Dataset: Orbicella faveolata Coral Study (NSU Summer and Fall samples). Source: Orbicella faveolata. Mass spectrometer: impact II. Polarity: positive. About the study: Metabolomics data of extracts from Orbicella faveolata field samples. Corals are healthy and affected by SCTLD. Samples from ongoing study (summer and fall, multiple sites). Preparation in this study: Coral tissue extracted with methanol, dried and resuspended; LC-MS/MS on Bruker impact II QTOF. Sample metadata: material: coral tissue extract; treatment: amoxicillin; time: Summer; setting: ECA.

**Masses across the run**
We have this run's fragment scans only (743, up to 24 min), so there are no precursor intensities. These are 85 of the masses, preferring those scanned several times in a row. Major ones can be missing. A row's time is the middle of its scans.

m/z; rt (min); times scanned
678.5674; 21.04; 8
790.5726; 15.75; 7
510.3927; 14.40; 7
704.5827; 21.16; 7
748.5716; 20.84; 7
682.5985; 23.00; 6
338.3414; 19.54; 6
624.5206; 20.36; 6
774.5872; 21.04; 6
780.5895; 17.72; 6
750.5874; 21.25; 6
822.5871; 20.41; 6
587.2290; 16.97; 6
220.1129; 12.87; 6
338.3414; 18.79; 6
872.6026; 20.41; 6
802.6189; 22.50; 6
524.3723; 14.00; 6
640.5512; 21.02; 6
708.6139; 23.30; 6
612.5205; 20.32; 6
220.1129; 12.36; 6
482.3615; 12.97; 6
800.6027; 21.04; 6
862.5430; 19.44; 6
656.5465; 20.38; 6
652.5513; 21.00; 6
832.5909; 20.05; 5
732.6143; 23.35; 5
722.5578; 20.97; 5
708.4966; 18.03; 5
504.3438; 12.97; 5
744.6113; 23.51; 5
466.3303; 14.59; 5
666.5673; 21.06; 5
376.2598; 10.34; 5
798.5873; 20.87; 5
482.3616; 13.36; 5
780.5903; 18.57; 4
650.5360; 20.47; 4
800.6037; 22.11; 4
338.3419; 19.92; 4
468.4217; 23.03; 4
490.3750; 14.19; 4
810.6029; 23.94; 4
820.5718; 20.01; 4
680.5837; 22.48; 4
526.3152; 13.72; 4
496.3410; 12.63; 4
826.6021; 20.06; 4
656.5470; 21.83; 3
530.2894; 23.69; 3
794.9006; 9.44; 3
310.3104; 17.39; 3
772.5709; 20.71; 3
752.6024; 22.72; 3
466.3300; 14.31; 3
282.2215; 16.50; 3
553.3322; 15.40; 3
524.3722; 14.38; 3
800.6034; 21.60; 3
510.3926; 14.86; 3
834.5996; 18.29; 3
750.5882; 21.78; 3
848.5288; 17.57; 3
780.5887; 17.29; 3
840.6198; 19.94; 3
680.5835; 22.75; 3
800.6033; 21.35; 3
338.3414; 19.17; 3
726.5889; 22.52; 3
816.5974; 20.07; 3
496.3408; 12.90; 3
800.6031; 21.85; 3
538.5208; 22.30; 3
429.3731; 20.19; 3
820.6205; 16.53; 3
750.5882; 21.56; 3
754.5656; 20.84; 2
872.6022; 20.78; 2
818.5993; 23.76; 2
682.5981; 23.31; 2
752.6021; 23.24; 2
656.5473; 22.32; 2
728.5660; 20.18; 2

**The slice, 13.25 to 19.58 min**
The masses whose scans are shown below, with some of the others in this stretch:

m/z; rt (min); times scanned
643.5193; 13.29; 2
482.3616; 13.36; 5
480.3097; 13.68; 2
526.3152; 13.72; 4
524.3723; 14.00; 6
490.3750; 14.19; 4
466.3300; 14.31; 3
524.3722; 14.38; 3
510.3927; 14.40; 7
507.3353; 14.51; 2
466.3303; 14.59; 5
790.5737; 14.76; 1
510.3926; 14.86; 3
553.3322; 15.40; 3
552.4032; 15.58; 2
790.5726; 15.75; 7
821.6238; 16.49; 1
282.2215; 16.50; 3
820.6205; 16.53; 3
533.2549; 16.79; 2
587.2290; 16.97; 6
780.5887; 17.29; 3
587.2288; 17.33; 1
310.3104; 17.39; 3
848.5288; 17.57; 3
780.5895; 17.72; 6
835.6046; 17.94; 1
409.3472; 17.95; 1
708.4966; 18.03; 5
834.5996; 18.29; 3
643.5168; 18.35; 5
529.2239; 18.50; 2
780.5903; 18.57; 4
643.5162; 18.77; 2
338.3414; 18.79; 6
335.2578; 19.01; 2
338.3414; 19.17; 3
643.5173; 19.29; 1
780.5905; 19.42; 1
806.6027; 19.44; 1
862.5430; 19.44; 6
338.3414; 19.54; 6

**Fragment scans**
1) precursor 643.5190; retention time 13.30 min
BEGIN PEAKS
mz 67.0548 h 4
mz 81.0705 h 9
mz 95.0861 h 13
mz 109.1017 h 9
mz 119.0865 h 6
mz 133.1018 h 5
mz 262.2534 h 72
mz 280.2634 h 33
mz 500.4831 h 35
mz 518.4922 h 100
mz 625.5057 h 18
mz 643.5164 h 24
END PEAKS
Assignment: Likely formula C36H71N2O5P ([M+H]+, ion C36H72N2O5P+). Confidence 0.73.
Peaks: m/z 67.0548 C5H7+ | m/z 81.0705 C6H9+ | m/z 95.0861 C7H11+ | m/z 109.1017 C8H13+ | m/z 119.0865 C9H11+ | m/z 133.1018 C10H13+ | m/z 262.2534 C18H32N+ | m/z 280.2634 C18H34NO+ | m/z 500.4831 C34H62NO+ | m/z 518.4922 C34H64NO2+ | m/z 625.5057 C36H70N2O4P+ loss of H2O | m/z 643.5164 precursor
Structure candidates for C36H71N2O5P [M+H]+, most likely first: CCCCCCCCCC=CCCC=CC(O)C(COP(=O)(O)CCN)NC(=O)CCCCCCCCCCCCCCC (0.57) | other (0.43)

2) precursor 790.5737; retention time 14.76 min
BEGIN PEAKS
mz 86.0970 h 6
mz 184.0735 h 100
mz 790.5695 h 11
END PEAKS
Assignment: Tentative composition C46H81NO7P+. Confidence 0.82. Likely class: Glycerophospholipids.
Peaks: m/z 86.0970 C5H12N+ | m/z 790.5695 precursor

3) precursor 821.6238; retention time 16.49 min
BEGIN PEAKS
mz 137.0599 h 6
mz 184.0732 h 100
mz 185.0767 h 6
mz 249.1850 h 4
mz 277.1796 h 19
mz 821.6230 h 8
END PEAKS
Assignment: Probably PC O-40:6, C48H86NO7P, as [M+H]+. What was isolated is the M+1 isotope of that ion. Confidence 0.83.

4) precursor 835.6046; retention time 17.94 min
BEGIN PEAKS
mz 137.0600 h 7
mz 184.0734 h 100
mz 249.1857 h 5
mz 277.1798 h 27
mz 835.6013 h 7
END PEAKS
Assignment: Probably PC 40:6, C48H84NO8P, as [M+H]+. What was isolated is the M+1 isotope of that ion. Confidence 0.78.

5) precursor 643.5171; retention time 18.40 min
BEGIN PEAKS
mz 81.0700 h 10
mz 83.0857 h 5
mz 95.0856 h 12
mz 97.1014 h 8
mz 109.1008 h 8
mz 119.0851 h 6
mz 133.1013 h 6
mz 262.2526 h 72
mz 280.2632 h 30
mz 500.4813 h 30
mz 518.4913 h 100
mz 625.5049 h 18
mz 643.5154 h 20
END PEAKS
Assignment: Likely formula C36H71N2O5P ([M+H]+, ion C36H72N2O5P+). Confidence 0.73.
Peaks: m/z 81.0700 C6H9+ | m/z 83.0857 C6H11+ | m/z 95.0856 C7H11+ | m/z 97.1014 C7H13+ | m/z 109.1008 C8H13+ | m/z 119.0851 C9H11+ | m/z 133.1013 C10H13+ | m/z 262.2526 C18H32N+ | m/z 280.2632 C18H34NO+ | m/z 500.4813 C34H62NO+ | m/z 518.4913 C34H64NO2+ | m/z 625.5049 C36H70N2O4P+ loss of H2O | m/z 643.5154 precursor
Structure candidates for C36H71N2O5P [M+H]+, most likely first: CCCCCCCCCC=CCCC=CC(O)C(COP(=O)(O)CCN)NC(=O)CCCCCCCCCCCCCCC (0.57) | other (0.43)

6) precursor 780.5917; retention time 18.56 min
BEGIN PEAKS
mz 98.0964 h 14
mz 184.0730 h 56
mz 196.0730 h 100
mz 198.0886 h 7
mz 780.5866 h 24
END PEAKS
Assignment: Tentative composition C45H83NO7P+. Confidence 0.89. Likely class: Glycerophospholipids.
Peaks: m/z 98.0964 C6H12N+ | m/z 196.0730 C6H15NO4P+ | m/z 198.0886 C6H17NO4P+ | m/z 780.5866 precursor

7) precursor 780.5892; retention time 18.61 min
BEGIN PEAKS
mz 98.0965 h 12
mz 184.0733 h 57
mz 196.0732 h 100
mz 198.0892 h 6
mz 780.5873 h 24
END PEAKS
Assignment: Tentative composition C45H83NO7P+. Confidence 0.89. Likely class: Glycerophospholipids.
Peaks: m/z 98.0965 C6H12N+ | m/z 196.0732 C6H15NO4P+ | m/z 198.0892 C6H17NO4P+ | m/z 780.5873 precursor

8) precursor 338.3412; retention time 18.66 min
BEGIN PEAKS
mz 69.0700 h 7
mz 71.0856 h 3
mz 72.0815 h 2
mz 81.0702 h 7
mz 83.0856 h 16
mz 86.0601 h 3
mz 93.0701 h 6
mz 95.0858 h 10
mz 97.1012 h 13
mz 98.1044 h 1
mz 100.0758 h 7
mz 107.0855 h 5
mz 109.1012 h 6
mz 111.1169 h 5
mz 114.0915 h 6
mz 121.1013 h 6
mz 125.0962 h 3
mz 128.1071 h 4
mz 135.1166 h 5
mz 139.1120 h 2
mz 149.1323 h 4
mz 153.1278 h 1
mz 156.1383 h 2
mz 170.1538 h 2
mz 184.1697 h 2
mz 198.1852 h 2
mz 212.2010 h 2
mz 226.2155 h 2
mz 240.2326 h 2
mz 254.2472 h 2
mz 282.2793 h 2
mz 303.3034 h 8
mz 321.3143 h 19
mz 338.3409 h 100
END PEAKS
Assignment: Likely formula C22H43NO ([M+H]+, ion C22H44NO+). Confidence 0.94. Likely class: Fatty Acyls.
Peaks: m/z 69.0700 C5H9+ | m/z 71.0856 C5H11+ | m/z 72.0815 C4H10N+ | m/z 81.0702 C6H9+ | m/z 83.0856 C6H11+ | m/z 86.0601 C4H8NO+ | m/z 93.0701 C7H9+ | m/z 95.0858 C7H11+ | m/z 97.1012 C7H13+ | m/z 100.0758 C5H10NO+ | m/z 107.0855 C8H11+ | m/z 109.1012 C8H13+ | m/z 111.1169 C8H15+ | m/z 114.0915 C6H12NO+ | m/z 121.1013 C9H13+ | m/z 125.0962 C8H13O+ | m/z 128.1071 C7H14NO+ | m/z 135.1166 C10H15+ | m/z 139.1120 C9H15O+ | m/z 149.1323 C11H17+ | m/z 153.1278 C10H17O+ | m/z 156.1383 C9H18NO+ | m/z 170.1538 C10H20NO+ | m/z 184.1697 C11H22NO+ | m/z 198.1852 C12H24NO+ | m/z 212.2010 C13H26NO+ | m/z 226.2155 C14H28NO+ | m/z 240.2326 C15H30NO+ loss of C7H14 | m/z 254.2472 C16H32NO+ loss of C6H12 | m/z 282.2793 C18H36NO+ loss of C4H8 | m/z 303.3034 C22H39+ loss of H2O + NH3 | m/z 321.3143 C22H41O+ loss of NH3 | m/z 338.3409 precursor

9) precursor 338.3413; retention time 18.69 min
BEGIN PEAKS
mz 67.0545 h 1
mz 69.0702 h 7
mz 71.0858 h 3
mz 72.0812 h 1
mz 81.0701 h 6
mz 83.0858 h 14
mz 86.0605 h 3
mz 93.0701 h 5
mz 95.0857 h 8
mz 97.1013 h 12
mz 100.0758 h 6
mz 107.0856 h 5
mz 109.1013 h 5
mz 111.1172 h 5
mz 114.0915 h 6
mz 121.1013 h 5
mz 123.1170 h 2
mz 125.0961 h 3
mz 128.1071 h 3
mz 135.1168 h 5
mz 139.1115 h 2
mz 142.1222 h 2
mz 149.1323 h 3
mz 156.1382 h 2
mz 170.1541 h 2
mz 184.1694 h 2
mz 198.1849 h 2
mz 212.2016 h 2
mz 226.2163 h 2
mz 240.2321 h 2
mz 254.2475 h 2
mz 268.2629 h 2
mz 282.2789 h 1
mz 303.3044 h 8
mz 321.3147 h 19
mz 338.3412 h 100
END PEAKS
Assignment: Likely formula C22H43NO ([M+H]+, ion C22H44NO+). Confidence 0.95. Likely class: Fatty Acyls.
Peaks: m/z 67.0545 C5H7+ | m/z 69.0702 C5H9+ | m/z 71.0858 C5H11+ | m/z 72.0812 C4H10N+ | m/z 81.0701 C6H9+ | m/z 83.0858 C6H11+ | m/z 86.0605 C4H8NO+ | m/z 93.0701 C7H9+ | m/z 95.0857 C7H11+ | m/z 97.1013 C7H13+ | m/z 100.0758 C5H10NO+ | m/z 107.0856 C8H11+ | m/z 109.1013 C8H13+ | m/z 111.1172 C8H15+ | m/z 114.0915 C6H12NO+ | m/z 121.1013 C9H13+ | m/z 123.1170 C9H15+ | m/z 125.0961 C8H13O+ | m/z 128.1071 C7H14NO+ | m/z 135.1168 C10H15+ | m/z 139.1115 C9H15O+ | m/z 142.1222 C8H16NO+ | m/z 149.1323 C11H17+ | m/z 156.1382 C9H18NO+ | m/z 170.1541 C10H20NO+ | m/z 184.1694 C11H22NO+ | m/z 198.1849 C12H24NO+ | m/z 212.2016 C13H26NO+ | m/z 226.2163 C14H28NO+ | m/z 240.2321 C15H30NO+ loss of C7H14 | m/z 254.2475 C16H32NO+ loss of C6H12 | m/z 268.2629 C17H34NO+ loss of C5H10 | m/z 282.2789 C18H36NO+ loss of C4H8 | m/z 303.3044 C22H39+ loss of H2O + NH3 | m/z 321.3147 C22H41O+ loss of NH3 | m/z 338.3412 precursor

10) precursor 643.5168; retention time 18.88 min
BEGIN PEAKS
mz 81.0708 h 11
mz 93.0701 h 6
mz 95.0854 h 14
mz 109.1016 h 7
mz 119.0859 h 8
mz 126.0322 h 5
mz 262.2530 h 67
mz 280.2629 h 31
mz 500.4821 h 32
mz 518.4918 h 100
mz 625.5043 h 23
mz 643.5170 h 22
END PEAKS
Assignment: Likely formula C36H71N2O5P ([M+H]+, ion C36H72N2O5P+). Confidence 0.73.
Peaks: m/z 81.0708 C6H9+ | m/z 93.0701 C7H9+ | m/z 95.0854 C7H11+ | m/z 109.1016 C8H13+ | m/z 119.0859 C9H11+ | m/z 126.0322 C2H9NO3P+ | m/z 262.2530 C18H32N+ | m/z 280.2629 C18H34NO+ | m/z 500.4821 C34H62NO+ | m/z 518.4918 C34H64NO2+ | m/z 625.5043 C36H70N2O4P+ loss of H2O | m/z 643.5170 precursor
Structure candidates for C36H71N2O5P [M+H]+, most likely first: CCCCCCCCCC=CCCC=CC(O)C(COP(=O)(O)CCN)NC(=O)CCCCCCCCCCCCCCC (0.57) | other (0.43)

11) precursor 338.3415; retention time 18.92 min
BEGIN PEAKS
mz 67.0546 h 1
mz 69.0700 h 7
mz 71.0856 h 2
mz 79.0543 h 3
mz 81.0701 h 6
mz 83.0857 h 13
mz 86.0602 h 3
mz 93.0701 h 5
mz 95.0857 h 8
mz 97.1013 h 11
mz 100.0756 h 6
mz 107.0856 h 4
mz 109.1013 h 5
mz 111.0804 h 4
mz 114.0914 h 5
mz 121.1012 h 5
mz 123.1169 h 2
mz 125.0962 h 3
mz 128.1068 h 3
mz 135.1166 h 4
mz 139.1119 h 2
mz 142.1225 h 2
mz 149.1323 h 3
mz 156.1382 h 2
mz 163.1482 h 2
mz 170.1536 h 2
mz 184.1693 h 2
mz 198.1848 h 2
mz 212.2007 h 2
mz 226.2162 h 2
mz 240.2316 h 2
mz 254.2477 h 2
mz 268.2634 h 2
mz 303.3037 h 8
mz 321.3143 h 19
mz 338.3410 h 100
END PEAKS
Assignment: Likely formula C22H43NO ([M+H]+, ion C22H44NO+). Confidence 0.95. Likely class: Fatty Acyls.
Peaks: m/z 67.0546 C5H7+ | m/z 69.0700 C5H9+ | m/z 71.0856 C5H11+ | m/z 79.0543 C6H7+ | m/z 81.0701 C6H9+ | m/z 83.0857 C6H11+ | m/z 86.0602 C4H8NO+ | m/z 93.0701 C7H9+ | m/z 95.0857 C7H11+ | m/z 97.1013 C7H13+ | m/z 100.0756 C5H10NO+ | m/z 107.0856 C8H11+ | m/z 109.1013 C8H13+ | m/z 111.0804 C7H11O+ | m/z 114.0914 C6H12NO+ | m/z 121.1012 C9H13+ | m/z 123.1169 C9H15+ | m/z 125.0962 C8H13O+ | m/z 128.1068 C7H14NO+ | m/z 135.1166 C10H15+ | m/z 139.1119 C9H15O+ | m/z 142.1225 C8H16NO+ | m/z 149.1323 C11H17+ | m/z 156.1382 C9H18NO+ | m/z 163.1482 C12H19+ | m/z 170.1536 C10H20NO+ | m/z 184.1693 C11H22NO+ | m/z 198.1848 C12H24NO+ | m/z 212.2007 C13H26NO+ | m/z 226.2162 C14H28NO+ | m/z 240.2316 C15H30NO+ loss of C7H14 | m/z 254.2477 C16H32NO+ loss of C6H12 | m/z 268.2634 C17H34NO+ loss of C5H10 | m/z 303.3037 C22H39+ loss of H2O + NH3 | m/z 321.3143 C22H41O+ loss of NH3 | m/z 338.3410 precursor

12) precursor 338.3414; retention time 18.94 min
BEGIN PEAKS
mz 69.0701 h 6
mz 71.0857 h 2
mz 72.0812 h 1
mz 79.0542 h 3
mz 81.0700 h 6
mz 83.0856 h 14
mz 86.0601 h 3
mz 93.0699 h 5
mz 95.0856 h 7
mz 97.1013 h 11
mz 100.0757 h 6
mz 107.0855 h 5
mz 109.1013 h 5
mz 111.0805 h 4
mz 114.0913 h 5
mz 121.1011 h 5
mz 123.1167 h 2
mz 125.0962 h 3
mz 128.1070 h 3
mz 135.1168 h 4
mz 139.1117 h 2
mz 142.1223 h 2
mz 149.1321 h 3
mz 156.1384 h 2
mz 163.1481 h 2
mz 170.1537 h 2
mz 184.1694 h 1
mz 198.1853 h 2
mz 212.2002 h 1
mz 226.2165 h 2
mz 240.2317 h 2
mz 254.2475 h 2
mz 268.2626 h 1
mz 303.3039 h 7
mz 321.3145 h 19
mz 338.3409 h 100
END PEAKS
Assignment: Likely formula C22H43NO ([M+H]+, ion C22H44NO+). Confidence 0.96. Likely class: Fatty Acyls.
Peaks: m/z 69.0701 C5H9+ | m/z 71.0857 C5H11+ | m/z 72.0812 C4H10N+ | m/z 79.0542 C6H7+ | m/z 81.0700 C6H9+ | m/z 83.0856 C6H11+ | m/z 86.0601 C4H8NO+ | m/z 93.0699 C7H9+ | m/z 95.0856 C7H11+ | m/z 97.1013 C7H13+ | m/z 100.0757 C5H10NO+ | m/z 107.0855 C8H11+ | m/z 109.1013 C8H13+ | m/z 111.0805 C7H11O+ | m/z 114.0913 C6H12NO+ | m/z 121.1011 C9H13+ | m/z 123.1167 C9H15+ | m/z 125.0962 C8H13O+ | m/z 128.1070 C7H14NO+ | m/z 135.1168 C10H15+ | m/z 139.1117 C9H15O+ | m/z 142.1223 C8H16NO+ | m/z 149.1321 C11H17+ | m/z 156.1384 C9H18NO+ | m/z 163.1481 C12H19+ | m/z 170.1537 C10H20NO+ | m/z 184.1694 C11H22NO+ | m/z 198.1853 C12H24NO+ | m/z 212.2002 C13H26NO+ | m/z 226.2165 C14H28NO+ | m/z 240.2317 C15H30NO+ loss of C7H14 | m/z 254.2475 C16H32NO+ loss of C6H12 | m/z 268.2626 C17H34NO+ loss of C5H10 | m/z 303.3039 C22H39+ loss of H2O + NH3 | m/z 321.3145 C22H41O+ loss of NH3 | m/z 338.3409 precursor

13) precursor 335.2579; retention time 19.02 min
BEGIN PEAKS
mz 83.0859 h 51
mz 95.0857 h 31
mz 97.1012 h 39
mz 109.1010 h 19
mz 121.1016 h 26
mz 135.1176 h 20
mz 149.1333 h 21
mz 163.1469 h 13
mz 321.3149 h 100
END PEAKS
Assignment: Composition C21H35O3+; not identified further. A better scan would help confirm this. Confidence 0.98.
Peaks: m/z 83.0859 C6H11+ | m/z 95.0857 C7H11+ | m/z 97.1012 C7H13+ | m/z 109.1010 C8H13+ | m/z 121.1016 C9H13+ | m/z 135.1176 C10H15+ | m/z 149.1333 C11H17+
Structure candidates for C21H34O3 [M+H]+, most likely first: 3-[(Z)-hexadec-7-enyl]-4-methylfuran-2,5-dione, CCCCCCCCC=CCCCCCCC1=C(C)C(=O)OC1=O (0.06) | CCCC(C)CC(C)CC(C)C=C(C)c1oc(=O)c(C)c(O)c1C (0.05) | other (0.89)

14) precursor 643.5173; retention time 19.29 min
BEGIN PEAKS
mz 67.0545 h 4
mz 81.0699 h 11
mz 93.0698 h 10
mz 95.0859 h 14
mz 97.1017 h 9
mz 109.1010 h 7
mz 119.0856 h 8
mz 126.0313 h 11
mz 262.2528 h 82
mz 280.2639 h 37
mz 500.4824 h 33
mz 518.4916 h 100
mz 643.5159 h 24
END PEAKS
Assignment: Likely formula C36H71N2O5P ([M+H]+, ion C36H72N2O5P+). Confidence 0.72.
Peaks: m/z 67.0545 C5H7+ | m/z 81.0699 C6H9+ | m/z 93.0698 C7H9+ | m/z 95.0859 C7H11+ | m/z 97.1017 C7H13+ | m/z 109.1010 C8H13+ | m/z 119.0856 C9H11+ | m/z 126.0313 C2H9NO3P+ | m/z 262.2528 C18H32N+ | m/z 280.2639 C18H34NO+ | m/z 500.4824 C34H62NO+ | m/z 518.4916 C34H64NO2+ | m/z 643.5159 precursor
Structure candidates for C36H71N2O5P [M+H]+, most likely first: CCCCCCCCCC=CCCC=CC(O)C(COP(=O)(O)CCN)NC(=O)CCCCCCCCCCCCCCC (0.57) | other (0.43)

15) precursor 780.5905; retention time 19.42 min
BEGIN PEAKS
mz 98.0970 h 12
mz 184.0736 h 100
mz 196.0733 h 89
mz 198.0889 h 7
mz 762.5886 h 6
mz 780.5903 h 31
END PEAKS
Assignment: Tentative composition C45H83NO7P+. Confidence 0.89. Likely class: Glycerophospholipids.
Peaks: m/z 98.0970 C6H12N+ | m/z 196.0733 C6H15NO4P+ | m/z 198.0889 C6H17NO4P+ | m/z 780.5903 precursor

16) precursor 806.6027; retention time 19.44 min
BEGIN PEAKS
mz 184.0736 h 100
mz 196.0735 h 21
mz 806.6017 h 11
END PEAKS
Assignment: Likely formula C47H84NO7P ([M+H]+, ion C47H85NO7P+). Confidence 0.79.
Peaks: m/z 196.0735 C6H15NO4P+ | m/z 806.6017 precursor

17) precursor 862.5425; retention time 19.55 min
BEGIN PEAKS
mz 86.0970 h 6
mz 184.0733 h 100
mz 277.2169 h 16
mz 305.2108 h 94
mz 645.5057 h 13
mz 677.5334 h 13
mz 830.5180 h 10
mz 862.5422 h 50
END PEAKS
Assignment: Losses from the precursor: CH4O to 830.5180. Small ions: 86.0970 C5H12N+. No confident formula. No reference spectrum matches.

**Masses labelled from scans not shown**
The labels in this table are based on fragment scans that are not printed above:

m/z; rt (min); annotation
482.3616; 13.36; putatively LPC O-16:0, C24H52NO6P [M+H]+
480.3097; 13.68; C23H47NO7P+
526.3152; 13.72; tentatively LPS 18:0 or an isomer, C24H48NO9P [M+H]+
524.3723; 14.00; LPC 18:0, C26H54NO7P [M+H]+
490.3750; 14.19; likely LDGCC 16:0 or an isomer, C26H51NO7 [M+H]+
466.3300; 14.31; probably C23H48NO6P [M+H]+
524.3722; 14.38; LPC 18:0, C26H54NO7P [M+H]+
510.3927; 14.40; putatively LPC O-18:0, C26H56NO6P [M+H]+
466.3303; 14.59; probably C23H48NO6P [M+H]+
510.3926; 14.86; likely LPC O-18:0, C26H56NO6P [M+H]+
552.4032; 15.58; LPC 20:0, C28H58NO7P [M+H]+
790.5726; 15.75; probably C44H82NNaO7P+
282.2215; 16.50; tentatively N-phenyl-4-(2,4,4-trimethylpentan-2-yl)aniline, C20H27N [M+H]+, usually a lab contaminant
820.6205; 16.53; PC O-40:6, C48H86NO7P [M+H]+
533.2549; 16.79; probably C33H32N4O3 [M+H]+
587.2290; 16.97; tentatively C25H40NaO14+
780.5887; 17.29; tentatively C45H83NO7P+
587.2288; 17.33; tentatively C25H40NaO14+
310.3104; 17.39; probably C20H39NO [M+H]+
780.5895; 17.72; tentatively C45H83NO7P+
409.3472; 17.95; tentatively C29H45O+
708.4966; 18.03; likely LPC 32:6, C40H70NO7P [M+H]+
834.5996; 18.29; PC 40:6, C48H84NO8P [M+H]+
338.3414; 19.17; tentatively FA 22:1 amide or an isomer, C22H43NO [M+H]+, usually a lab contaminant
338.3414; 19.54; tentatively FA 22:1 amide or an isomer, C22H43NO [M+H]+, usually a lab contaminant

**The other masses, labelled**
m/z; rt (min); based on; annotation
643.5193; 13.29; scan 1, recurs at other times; probably C36H71N2O5P [M+H]+ (perhaps background, or a peak's tail)
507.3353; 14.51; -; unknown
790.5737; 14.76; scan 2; tentatively C46H81NO7P+
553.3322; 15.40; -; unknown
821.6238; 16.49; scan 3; perhaps an isotope peak of C48H87NO7P+
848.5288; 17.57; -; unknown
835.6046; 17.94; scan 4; perhaps an isotope peak of C48H85NO8P+
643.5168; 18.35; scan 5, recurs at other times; probably C36H71N2O5P [M+H]+ (perhaps background, or a peak's tail)
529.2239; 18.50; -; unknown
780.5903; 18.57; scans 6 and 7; tentatively C45H83NO7P+
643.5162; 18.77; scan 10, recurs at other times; probably C36H71N2O5P [M+H]+ (perhaps background, or a peak's tail)
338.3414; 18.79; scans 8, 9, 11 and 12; probably C22H43NO [M+H]+
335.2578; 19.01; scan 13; probably C21H35O3+
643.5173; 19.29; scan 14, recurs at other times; probably C36H71N2O5P [M+H]+ (perhaps background, or a peak's tail)
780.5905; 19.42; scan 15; tentatively C45H83NO7P+
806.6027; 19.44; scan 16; probably C47H84NO7P [M+H]+
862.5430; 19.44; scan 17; unknown